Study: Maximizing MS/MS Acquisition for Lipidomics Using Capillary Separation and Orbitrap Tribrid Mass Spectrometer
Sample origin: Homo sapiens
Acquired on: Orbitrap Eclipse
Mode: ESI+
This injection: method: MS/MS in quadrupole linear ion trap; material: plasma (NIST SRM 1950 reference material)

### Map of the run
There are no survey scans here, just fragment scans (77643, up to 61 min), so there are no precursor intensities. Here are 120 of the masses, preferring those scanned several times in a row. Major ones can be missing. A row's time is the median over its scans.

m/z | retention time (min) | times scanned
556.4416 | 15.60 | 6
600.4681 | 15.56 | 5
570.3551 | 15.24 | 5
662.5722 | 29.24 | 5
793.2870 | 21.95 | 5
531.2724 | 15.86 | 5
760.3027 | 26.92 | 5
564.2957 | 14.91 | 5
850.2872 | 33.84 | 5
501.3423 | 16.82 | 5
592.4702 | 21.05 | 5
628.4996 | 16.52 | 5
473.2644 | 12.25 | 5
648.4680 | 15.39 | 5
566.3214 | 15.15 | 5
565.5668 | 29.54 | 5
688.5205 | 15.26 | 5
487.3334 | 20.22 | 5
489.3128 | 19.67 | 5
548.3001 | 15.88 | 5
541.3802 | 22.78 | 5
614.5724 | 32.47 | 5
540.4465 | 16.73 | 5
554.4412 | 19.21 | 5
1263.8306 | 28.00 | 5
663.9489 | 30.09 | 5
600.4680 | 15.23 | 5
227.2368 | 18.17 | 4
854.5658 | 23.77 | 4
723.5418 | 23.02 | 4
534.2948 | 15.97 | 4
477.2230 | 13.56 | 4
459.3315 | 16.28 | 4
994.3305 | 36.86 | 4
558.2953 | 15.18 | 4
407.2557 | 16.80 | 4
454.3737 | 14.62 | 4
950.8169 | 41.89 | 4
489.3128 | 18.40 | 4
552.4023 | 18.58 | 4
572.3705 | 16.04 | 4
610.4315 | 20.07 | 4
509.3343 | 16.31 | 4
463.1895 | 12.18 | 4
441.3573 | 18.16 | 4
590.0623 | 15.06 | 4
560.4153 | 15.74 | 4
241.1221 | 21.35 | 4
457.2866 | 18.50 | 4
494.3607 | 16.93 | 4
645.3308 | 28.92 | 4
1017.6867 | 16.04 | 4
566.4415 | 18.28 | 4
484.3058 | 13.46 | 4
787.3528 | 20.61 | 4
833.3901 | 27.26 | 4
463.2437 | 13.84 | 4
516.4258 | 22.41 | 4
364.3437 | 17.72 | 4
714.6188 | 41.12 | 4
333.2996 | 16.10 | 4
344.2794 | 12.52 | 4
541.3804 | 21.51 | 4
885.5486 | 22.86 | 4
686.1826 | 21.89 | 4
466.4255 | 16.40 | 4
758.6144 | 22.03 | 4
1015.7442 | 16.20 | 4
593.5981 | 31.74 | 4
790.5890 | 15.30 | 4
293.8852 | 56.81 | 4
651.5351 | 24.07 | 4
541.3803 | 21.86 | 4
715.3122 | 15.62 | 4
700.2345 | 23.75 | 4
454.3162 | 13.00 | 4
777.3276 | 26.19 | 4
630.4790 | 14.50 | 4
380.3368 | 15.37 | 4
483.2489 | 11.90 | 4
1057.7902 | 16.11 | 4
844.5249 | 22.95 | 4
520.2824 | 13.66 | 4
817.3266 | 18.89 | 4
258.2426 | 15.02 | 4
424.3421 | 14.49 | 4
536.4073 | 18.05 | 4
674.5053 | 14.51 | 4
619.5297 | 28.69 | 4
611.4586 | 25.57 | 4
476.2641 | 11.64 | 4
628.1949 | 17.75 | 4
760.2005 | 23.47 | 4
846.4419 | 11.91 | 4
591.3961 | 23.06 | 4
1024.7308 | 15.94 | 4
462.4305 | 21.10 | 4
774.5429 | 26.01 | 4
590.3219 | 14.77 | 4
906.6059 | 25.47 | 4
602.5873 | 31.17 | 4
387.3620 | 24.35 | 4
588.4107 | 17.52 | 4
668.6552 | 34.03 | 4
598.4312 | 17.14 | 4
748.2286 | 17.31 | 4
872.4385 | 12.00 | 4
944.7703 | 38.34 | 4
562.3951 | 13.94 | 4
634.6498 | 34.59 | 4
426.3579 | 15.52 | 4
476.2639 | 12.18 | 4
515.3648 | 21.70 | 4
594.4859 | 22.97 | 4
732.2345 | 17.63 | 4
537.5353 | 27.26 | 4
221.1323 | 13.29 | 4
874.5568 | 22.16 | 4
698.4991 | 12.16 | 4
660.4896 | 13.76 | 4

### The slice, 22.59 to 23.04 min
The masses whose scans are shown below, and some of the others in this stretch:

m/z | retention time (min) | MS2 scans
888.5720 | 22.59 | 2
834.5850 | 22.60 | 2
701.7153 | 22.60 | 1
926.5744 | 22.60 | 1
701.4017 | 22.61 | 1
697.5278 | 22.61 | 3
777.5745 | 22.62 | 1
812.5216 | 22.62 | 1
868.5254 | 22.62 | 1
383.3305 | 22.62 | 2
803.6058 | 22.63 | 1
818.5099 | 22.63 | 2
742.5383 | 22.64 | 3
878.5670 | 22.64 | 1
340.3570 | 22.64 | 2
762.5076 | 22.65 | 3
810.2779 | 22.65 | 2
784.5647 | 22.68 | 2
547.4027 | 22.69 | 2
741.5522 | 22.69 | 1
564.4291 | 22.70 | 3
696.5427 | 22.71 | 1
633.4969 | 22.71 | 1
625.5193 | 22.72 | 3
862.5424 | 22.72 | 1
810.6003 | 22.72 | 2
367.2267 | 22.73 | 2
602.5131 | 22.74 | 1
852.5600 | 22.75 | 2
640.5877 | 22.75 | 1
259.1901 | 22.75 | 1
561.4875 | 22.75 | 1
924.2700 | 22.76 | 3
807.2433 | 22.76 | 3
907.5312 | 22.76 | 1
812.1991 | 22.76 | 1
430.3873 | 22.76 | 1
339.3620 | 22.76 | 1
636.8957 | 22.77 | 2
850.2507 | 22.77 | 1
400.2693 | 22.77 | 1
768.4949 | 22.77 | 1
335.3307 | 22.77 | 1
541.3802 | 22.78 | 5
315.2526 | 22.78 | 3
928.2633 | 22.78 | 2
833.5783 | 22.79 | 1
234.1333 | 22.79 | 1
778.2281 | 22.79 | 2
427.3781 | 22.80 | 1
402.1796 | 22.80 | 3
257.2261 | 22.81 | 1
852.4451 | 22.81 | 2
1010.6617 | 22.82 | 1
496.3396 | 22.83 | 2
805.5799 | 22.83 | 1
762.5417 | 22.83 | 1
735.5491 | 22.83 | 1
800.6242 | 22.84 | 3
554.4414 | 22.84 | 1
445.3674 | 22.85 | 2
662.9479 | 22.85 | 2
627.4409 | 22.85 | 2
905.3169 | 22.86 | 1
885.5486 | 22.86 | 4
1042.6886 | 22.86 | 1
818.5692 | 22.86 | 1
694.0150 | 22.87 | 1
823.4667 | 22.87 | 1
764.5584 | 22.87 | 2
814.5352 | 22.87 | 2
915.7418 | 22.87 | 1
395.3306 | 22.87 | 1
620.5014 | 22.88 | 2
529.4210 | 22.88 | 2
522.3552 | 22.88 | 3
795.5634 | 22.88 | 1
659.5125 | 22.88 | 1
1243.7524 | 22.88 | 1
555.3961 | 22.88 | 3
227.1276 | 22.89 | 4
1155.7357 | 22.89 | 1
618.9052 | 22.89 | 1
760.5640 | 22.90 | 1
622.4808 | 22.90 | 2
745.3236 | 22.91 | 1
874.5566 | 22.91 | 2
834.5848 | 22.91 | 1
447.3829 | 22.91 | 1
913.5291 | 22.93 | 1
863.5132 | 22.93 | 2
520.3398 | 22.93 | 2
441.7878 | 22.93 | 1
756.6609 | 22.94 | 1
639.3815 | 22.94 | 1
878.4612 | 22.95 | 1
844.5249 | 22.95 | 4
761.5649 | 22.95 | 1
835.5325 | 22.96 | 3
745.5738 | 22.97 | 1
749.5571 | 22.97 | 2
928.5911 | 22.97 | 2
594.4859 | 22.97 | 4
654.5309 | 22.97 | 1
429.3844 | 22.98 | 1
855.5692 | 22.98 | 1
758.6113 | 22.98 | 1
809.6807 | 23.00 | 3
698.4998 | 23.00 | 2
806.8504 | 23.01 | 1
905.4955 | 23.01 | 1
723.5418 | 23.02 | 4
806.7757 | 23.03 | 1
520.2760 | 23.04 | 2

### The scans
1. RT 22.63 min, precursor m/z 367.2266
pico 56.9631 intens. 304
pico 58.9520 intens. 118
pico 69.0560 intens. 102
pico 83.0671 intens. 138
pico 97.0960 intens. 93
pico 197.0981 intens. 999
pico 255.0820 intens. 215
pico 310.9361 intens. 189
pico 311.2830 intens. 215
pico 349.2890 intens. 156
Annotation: Ion formula probably C24H31O3+.

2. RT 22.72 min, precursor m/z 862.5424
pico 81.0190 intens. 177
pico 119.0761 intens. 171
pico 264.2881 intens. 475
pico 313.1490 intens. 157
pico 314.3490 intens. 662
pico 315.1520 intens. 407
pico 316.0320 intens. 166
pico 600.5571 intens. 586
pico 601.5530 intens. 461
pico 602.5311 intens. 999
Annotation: Formula: undetermined. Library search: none.

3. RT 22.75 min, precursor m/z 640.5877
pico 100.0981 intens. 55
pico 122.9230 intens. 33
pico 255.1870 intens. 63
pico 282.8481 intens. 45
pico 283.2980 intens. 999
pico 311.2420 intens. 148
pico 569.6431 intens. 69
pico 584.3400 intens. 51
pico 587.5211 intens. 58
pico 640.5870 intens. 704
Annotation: Ion formula probably C39H78NO5+.
Peak formulas, by exact mass: 640.5870 C39H78NO5+ precursor; 283.2980 C19H39O+

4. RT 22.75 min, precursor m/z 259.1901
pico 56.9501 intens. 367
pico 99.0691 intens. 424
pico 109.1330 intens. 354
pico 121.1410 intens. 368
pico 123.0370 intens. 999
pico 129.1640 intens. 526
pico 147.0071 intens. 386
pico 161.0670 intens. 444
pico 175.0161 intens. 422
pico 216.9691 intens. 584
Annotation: Formula: undetermined. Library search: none.

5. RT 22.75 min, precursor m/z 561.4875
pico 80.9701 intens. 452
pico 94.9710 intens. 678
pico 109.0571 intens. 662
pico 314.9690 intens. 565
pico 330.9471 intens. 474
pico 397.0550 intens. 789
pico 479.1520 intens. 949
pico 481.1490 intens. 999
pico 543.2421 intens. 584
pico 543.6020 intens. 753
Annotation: Formula: undetermined. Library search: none.

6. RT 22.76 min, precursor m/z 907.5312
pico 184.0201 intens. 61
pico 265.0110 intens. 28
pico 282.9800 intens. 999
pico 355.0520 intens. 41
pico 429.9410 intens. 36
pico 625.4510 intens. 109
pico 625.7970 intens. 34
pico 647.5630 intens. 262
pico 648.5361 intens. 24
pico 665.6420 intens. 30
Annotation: Ion formula C47H81NaO13P+; adduct and structure open. This scan alone may not settle the call.

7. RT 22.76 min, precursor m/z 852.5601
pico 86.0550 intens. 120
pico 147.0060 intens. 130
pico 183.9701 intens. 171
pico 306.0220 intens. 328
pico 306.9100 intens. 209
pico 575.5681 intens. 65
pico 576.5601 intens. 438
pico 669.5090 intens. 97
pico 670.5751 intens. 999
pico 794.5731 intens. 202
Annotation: Ion formula C43H83NO13P+; adduct and structure open. This scan alone may not settle the call.

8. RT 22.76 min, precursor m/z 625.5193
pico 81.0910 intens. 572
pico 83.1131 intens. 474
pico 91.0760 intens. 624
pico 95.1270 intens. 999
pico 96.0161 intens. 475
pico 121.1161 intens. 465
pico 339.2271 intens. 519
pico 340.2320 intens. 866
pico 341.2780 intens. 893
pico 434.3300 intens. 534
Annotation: Ion formula C41H69O4+; adduct and structure open. This scan alone may not settle the call. Much of the strong signal is not assigned to this ion.

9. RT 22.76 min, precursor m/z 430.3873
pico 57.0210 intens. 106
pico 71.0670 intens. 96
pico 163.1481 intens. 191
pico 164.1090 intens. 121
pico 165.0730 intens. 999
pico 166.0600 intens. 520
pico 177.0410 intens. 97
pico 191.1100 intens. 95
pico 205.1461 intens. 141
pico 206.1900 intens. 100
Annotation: Formula: undetermined. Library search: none.

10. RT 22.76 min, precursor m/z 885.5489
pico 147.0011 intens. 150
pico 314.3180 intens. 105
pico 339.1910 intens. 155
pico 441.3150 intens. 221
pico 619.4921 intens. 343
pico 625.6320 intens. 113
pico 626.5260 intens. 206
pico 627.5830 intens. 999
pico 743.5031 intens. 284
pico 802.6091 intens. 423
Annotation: Ion formula C47H82O13P+; adduct and structure open. This scan alone may not settle the call.

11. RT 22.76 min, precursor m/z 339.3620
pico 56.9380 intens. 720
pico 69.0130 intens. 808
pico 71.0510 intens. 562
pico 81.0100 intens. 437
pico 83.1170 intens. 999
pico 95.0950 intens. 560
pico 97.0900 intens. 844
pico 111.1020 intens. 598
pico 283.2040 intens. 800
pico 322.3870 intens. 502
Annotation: Formula: undetermined. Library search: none.

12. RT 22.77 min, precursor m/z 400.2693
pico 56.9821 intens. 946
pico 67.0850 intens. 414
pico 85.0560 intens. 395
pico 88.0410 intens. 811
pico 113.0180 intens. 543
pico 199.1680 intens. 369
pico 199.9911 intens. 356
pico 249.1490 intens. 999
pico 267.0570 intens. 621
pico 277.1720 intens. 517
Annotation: Ion formula probably C21H38NO6+. Much of the strong signal is not assigned to this ion.

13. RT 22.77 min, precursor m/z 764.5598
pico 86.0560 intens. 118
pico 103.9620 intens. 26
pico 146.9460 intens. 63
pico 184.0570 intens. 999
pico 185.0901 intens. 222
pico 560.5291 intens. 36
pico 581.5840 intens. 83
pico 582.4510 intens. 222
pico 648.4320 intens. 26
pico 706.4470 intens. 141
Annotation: Ion formula probably C44H79NO7P+. This scan alone may not settle the call.

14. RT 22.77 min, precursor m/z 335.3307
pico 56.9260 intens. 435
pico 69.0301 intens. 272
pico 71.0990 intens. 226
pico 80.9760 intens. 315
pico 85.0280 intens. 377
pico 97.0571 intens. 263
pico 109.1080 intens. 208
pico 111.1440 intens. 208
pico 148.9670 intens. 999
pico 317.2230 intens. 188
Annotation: Formula: undetermined. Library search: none.

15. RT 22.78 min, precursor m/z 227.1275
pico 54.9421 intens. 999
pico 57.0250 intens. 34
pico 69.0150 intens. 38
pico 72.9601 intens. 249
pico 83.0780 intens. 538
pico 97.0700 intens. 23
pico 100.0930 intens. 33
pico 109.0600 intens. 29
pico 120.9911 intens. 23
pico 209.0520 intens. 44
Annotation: Ion formula C12H19O4+; adduct and structure open. This scan alone may not settle the call. Much of the strong signal is not assigned to this ion.

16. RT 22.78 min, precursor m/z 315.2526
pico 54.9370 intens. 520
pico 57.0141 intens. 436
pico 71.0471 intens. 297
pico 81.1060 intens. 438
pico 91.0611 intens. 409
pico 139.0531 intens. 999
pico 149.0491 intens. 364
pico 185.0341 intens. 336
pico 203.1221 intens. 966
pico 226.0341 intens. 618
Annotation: Ion formula C18H35O4+; adduct and structure open. This scan alone may not settle the call. Much of the strong signal is not assigned to this ion.

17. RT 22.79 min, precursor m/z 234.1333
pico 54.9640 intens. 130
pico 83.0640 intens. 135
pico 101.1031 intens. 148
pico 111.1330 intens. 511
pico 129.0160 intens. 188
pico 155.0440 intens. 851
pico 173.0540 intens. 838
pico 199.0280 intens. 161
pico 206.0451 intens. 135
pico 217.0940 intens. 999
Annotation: Ion formula probably C10H20NO5+. Much of the strong signal is not assigned to this ion.

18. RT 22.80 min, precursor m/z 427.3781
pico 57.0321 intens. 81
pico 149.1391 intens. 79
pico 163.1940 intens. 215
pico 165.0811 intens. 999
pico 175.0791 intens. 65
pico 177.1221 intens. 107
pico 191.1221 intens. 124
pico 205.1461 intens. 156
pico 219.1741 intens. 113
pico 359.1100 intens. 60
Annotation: Ion formula probably C26H51O4+. This scan alone may not settle the call. Much of the strong signal is not assigned to this ion.

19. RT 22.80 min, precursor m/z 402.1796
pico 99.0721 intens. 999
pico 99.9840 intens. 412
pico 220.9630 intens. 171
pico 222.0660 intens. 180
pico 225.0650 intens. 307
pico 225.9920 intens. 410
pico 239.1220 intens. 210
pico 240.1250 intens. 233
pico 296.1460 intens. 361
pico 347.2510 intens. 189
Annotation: Mass differences fit C6H10O5 to 240.1250. Formula: undetermined. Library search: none.

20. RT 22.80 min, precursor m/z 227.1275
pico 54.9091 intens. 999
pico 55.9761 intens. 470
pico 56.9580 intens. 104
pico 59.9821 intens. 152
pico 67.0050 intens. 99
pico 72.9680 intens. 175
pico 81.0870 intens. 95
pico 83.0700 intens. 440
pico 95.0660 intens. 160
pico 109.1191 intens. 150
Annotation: Ion formula C12H19O4+; adduct and structure open. This scan alone may not settle the call. Much of the strong signal is not assigned to this ion.

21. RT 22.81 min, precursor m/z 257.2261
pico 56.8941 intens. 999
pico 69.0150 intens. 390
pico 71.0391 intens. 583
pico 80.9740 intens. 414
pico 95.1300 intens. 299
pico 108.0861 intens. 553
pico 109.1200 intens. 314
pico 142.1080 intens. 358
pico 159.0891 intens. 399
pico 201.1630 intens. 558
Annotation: Mass differences fit C4H8 to 201.1630. Formula: undetermined. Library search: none.

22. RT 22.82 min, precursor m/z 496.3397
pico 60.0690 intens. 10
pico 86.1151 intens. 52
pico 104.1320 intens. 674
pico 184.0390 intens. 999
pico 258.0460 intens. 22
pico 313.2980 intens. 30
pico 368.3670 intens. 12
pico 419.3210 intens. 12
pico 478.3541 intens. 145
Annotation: Ion formula probably C24H51NO7P+.

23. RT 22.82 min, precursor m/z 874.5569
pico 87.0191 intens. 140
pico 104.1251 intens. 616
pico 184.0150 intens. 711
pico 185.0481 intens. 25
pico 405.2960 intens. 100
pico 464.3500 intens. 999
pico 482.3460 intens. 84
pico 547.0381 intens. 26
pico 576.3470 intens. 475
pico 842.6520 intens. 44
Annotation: Ion formula probably C47H82NNaO10P+. This ion alone may not settle the call.
Peak formulas, by exact mass: 482.3460 C27H48NO6+; 405.2960 C23H42NaO4+

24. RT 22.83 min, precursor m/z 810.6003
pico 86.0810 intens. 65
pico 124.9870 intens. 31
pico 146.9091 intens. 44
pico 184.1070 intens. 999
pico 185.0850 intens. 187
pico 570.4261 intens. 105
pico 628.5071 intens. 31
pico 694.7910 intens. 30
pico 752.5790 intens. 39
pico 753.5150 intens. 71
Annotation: Ion formula probably C46H85NO8P+. Much of the strong signal is not assigned to this ion.

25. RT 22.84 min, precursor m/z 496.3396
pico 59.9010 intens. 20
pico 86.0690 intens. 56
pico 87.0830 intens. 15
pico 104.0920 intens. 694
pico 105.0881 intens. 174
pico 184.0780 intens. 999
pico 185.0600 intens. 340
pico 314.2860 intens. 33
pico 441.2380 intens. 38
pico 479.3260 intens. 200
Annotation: Ion formula probably C24H51NO7P+. Much of the strong signal is not assigned to this ion.

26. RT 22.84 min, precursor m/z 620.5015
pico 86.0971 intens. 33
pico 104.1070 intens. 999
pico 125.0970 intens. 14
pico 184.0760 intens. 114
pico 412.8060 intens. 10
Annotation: Lipid LPC O-26:1 (C34H70NO6P, [M+H]+); chains and positions are not fixed.
Peak formulas, by exact mass: 104.1070 C5H14NO+

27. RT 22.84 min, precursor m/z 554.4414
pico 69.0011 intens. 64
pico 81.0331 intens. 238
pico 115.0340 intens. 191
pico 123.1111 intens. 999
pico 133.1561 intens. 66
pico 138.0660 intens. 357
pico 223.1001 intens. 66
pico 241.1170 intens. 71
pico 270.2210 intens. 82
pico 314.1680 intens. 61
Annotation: Formula: undetermined. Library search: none.

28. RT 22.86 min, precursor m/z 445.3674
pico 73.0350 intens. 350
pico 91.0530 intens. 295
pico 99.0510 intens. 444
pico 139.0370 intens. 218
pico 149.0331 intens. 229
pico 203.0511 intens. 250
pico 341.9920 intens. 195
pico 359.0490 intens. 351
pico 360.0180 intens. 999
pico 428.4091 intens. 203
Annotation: Likely siloxane background ion. This scan alone may not settle the call.

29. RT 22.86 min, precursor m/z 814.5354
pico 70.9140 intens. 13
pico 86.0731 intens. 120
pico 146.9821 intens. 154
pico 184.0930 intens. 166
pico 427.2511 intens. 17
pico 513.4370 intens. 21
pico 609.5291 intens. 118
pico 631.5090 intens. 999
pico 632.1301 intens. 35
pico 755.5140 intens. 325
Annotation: Ion C45H78NNaO8P+, likely [M+Na]+ of C45H78NO8P; structure open. Likely class: Glycerophospholipids. This scan alone may not settle the call.
Peak formulas, by exact mass: 631.5090 C43H67O3+; 184.0930 C7H15NNaO3+; 146.9821 C2H5NaO4P+

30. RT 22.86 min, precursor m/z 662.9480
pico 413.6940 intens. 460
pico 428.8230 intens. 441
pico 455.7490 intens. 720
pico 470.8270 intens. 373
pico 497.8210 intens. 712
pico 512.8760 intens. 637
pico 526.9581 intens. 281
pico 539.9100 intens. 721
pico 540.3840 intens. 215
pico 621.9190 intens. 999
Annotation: Likely inorganic or metal-containing ion.

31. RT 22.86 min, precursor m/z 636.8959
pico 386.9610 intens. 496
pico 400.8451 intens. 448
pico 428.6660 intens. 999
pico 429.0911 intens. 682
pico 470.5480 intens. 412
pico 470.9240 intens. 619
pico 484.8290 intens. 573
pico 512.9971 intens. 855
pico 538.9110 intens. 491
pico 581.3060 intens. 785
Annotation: Likely inorganic or metal-containing ion.

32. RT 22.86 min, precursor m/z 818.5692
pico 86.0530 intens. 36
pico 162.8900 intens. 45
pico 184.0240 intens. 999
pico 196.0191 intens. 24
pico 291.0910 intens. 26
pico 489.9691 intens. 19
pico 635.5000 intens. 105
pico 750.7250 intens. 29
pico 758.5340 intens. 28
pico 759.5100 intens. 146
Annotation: Ion C47H81NO8P+, likely [M+H]+ of C47H80NO8P; structure open. This scan alone may not settle the call.
Peak formulas, by exact mass: 184.0240 C7H6NO5+

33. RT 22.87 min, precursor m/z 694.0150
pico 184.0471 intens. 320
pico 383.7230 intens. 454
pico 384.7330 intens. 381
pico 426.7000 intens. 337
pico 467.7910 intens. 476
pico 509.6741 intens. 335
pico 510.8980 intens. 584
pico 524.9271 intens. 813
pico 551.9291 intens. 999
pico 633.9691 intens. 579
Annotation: Likely inorganic or metal-containing ion.

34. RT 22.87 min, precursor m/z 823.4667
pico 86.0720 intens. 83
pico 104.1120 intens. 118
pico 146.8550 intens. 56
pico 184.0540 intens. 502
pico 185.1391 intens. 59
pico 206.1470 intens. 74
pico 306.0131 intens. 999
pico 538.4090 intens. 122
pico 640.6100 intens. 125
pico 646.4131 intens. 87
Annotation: Ion formula probably C44H74KNaO8P+. This ion alone may not settle the call.

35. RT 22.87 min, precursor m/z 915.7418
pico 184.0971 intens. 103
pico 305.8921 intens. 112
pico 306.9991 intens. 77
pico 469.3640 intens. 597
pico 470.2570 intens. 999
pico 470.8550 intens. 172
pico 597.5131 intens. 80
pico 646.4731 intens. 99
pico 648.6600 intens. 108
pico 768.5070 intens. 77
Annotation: Ion formula probably C58H100NaO6+.

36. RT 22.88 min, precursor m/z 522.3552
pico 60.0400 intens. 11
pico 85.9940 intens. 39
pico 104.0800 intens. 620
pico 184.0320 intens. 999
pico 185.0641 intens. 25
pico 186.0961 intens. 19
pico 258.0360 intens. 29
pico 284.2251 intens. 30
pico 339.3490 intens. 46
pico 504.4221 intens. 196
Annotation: Ion formula C26H53NO7P+; adduct and structure open. This scan alone may not settle the call.

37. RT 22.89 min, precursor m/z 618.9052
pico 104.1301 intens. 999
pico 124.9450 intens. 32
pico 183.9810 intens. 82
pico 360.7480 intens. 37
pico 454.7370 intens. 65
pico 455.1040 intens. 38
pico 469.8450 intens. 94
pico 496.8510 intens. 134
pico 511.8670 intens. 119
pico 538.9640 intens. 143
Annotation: Likely inorganic or metal-containing ion.

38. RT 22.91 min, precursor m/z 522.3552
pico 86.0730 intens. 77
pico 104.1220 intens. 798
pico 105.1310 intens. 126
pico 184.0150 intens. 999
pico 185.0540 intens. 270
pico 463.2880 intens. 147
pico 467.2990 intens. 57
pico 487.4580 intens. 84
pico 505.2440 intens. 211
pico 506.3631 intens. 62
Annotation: Ion formula probably C26H53NO7P+. Much of the strong signal is not assigned to this ion.

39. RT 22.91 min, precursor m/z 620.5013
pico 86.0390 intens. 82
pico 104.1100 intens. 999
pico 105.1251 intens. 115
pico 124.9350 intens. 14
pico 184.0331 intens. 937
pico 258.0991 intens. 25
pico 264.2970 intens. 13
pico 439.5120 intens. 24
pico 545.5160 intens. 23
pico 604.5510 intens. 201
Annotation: Ion formula probably C34H71NO6P+. Much of the strong signal is not assigned to this ion.

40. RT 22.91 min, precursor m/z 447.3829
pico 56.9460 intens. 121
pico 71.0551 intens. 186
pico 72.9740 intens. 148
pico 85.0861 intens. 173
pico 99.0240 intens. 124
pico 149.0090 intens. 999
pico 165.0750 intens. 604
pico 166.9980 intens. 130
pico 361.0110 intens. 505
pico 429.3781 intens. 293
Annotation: Ion formula probably C29H51O3+. Much of the strong signal is not assigned to this ion.

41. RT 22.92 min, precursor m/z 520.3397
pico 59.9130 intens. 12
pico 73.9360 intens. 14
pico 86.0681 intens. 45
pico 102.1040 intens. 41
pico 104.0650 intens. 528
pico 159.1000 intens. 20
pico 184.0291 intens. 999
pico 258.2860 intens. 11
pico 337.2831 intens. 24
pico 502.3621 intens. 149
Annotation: Ion formula probably C26H51NO7P+. This scan alone may not settle the call.

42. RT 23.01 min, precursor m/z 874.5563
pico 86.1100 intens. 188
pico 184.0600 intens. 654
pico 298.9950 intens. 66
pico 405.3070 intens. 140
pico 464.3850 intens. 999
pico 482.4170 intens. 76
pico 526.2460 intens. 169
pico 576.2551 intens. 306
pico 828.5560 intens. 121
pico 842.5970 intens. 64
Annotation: Ion formula probably C47H82NNaO10P+. This ion alone may not settle the call.
Peak formulas, by exact mass: 482.4170 C27H57NNaO4+; 184.0600 C8H10NO4+

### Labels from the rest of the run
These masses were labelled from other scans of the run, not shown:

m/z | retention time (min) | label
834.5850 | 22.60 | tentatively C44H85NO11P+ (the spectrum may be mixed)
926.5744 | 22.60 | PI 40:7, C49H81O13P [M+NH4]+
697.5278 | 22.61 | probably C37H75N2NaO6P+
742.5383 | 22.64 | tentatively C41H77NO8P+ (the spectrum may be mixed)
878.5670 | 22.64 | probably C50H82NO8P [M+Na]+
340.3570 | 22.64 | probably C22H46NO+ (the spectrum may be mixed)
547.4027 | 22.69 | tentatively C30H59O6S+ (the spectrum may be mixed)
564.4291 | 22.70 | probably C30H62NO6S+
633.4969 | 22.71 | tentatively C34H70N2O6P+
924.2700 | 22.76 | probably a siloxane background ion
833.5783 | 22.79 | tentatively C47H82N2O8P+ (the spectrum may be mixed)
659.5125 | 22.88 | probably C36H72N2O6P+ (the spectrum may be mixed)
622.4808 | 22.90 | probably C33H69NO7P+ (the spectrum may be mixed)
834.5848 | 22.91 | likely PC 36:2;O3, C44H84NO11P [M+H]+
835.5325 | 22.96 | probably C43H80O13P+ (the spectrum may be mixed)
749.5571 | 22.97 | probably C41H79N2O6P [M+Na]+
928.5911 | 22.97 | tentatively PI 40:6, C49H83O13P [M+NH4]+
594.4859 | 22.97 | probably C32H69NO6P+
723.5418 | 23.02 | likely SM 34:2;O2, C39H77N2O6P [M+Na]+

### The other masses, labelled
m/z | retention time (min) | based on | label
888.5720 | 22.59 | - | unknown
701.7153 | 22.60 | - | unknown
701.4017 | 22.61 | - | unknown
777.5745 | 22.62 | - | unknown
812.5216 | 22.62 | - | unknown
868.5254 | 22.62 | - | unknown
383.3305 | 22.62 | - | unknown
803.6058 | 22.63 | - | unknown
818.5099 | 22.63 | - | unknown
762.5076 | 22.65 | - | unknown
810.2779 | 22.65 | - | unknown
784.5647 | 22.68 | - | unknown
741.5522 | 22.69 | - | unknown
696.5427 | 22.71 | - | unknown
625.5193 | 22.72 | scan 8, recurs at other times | probably C41H69O4+ (the spectrum may be mixed) (perhaps background, or a peak's tail)
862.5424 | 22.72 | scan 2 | unknown
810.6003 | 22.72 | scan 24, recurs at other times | tentatively C46H85NO8P+ (the spectrum may be mixed) (perhaps background, or a peak's tail)
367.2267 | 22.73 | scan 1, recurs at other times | tentatively C24H31O3+ (perhaps background, or a peak's tail)
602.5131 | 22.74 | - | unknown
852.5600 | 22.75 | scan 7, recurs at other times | probably C43H83NO13P+ (perhaps background, or a peak's tail)
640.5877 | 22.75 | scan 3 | tentatively C39H78NO5+
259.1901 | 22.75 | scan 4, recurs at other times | unknown (perhaps background, or a peak's tail)
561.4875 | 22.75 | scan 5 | unknown
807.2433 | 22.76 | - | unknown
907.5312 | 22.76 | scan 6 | probably C47H81NaO13P+
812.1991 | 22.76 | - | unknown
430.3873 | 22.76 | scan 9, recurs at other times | unknown (perhaps background, or a peak's tail)
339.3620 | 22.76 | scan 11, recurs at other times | unknown (perhaps background, or a peak's tail)
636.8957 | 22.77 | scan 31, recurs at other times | probably an inorganic or metal-containing ion (perhaps background, or a peak's tail)
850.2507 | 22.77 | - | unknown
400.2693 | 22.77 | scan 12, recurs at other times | tentatively C21H38NO6+ (the spectrum may be mixed) (perhaps background, or a peak's tail)
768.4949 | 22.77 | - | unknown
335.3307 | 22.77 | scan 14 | unknown
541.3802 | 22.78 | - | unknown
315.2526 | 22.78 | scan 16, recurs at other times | probably C18H35O4+ (the spectrum may be mixed) (perhaps background, or a peak's tail)
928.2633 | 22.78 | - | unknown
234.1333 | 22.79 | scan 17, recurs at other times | tentatively C10H20NO5+ (the spectrum may be mixed) (perhaps background, or a peak's tail)
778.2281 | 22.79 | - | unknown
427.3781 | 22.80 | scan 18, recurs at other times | tentatively C26H51O4+ (the spectrum may be mixed) (perhaps background, or a peak's tail)
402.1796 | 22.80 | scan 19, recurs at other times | unknown (perhaps background, or a peak's tail)
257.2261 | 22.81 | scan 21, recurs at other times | unknown (perhaps background, or a peak's tail)
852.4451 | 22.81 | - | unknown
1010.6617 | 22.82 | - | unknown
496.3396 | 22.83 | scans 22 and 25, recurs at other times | tentatively C24H51NO7P+ (perhaps background, or a peak's tail)
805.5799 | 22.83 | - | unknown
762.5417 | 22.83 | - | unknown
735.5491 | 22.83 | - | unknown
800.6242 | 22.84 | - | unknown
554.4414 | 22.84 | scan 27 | unknown
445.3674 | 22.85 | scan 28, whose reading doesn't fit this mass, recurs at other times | unknown (perhaps background, or a peak's tail)
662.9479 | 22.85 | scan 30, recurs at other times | probably an inorganic or metal-containing ion (perhaps background, or a peak's tail)
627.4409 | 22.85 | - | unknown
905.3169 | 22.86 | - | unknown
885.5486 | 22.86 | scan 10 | probably C47H82O13P+
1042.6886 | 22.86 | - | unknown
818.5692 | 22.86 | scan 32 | probably C47H80NO8P [M+H]+
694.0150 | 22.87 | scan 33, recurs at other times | probably an inorganic or metal-containing ion (perhaps background, or a peak's tail)
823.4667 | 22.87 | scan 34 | tentatively C44H74KNaO8P+
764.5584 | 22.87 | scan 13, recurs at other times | tentatively C44H79NO7P+ (perhaps background, or a peak's tail)
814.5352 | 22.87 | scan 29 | probably C45H78NO8P [M+Na]+
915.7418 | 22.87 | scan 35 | tentatively C58H100NaO6+
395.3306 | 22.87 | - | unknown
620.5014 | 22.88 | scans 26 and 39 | LPC O-26:1, C34H70NO6P [M+H]+
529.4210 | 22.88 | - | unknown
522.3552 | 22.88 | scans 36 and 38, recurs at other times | probably C26H53NO7P+ (perhaps background, or a peak's tail)
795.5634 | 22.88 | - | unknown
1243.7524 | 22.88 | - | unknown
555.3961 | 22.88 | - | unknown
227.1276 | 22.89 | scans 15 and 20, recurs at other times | probably C12H19O4+ (the spectrum may be mixed) (perhaps background, or a peak's tail)
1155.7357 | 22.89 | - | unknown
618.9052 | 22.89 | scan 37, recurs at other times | probably an inorganic or metal-containing ion (perhaps background, or a peak's tail)
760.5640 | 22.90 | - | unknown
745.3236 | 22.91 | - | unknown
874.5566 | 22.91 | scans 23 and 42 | tentatively C47H82NNaO10P+
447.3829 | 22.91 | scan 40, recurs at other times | tentatively C29H51O3+ (the spectrum may be mixed) (perhaps background, or a peak's tail)
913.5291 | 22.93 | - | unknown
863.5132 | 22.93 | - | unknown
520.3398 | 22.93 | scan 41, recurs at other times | tentatively C26H51NO7P+ (perhaps background, or a peak's tail)
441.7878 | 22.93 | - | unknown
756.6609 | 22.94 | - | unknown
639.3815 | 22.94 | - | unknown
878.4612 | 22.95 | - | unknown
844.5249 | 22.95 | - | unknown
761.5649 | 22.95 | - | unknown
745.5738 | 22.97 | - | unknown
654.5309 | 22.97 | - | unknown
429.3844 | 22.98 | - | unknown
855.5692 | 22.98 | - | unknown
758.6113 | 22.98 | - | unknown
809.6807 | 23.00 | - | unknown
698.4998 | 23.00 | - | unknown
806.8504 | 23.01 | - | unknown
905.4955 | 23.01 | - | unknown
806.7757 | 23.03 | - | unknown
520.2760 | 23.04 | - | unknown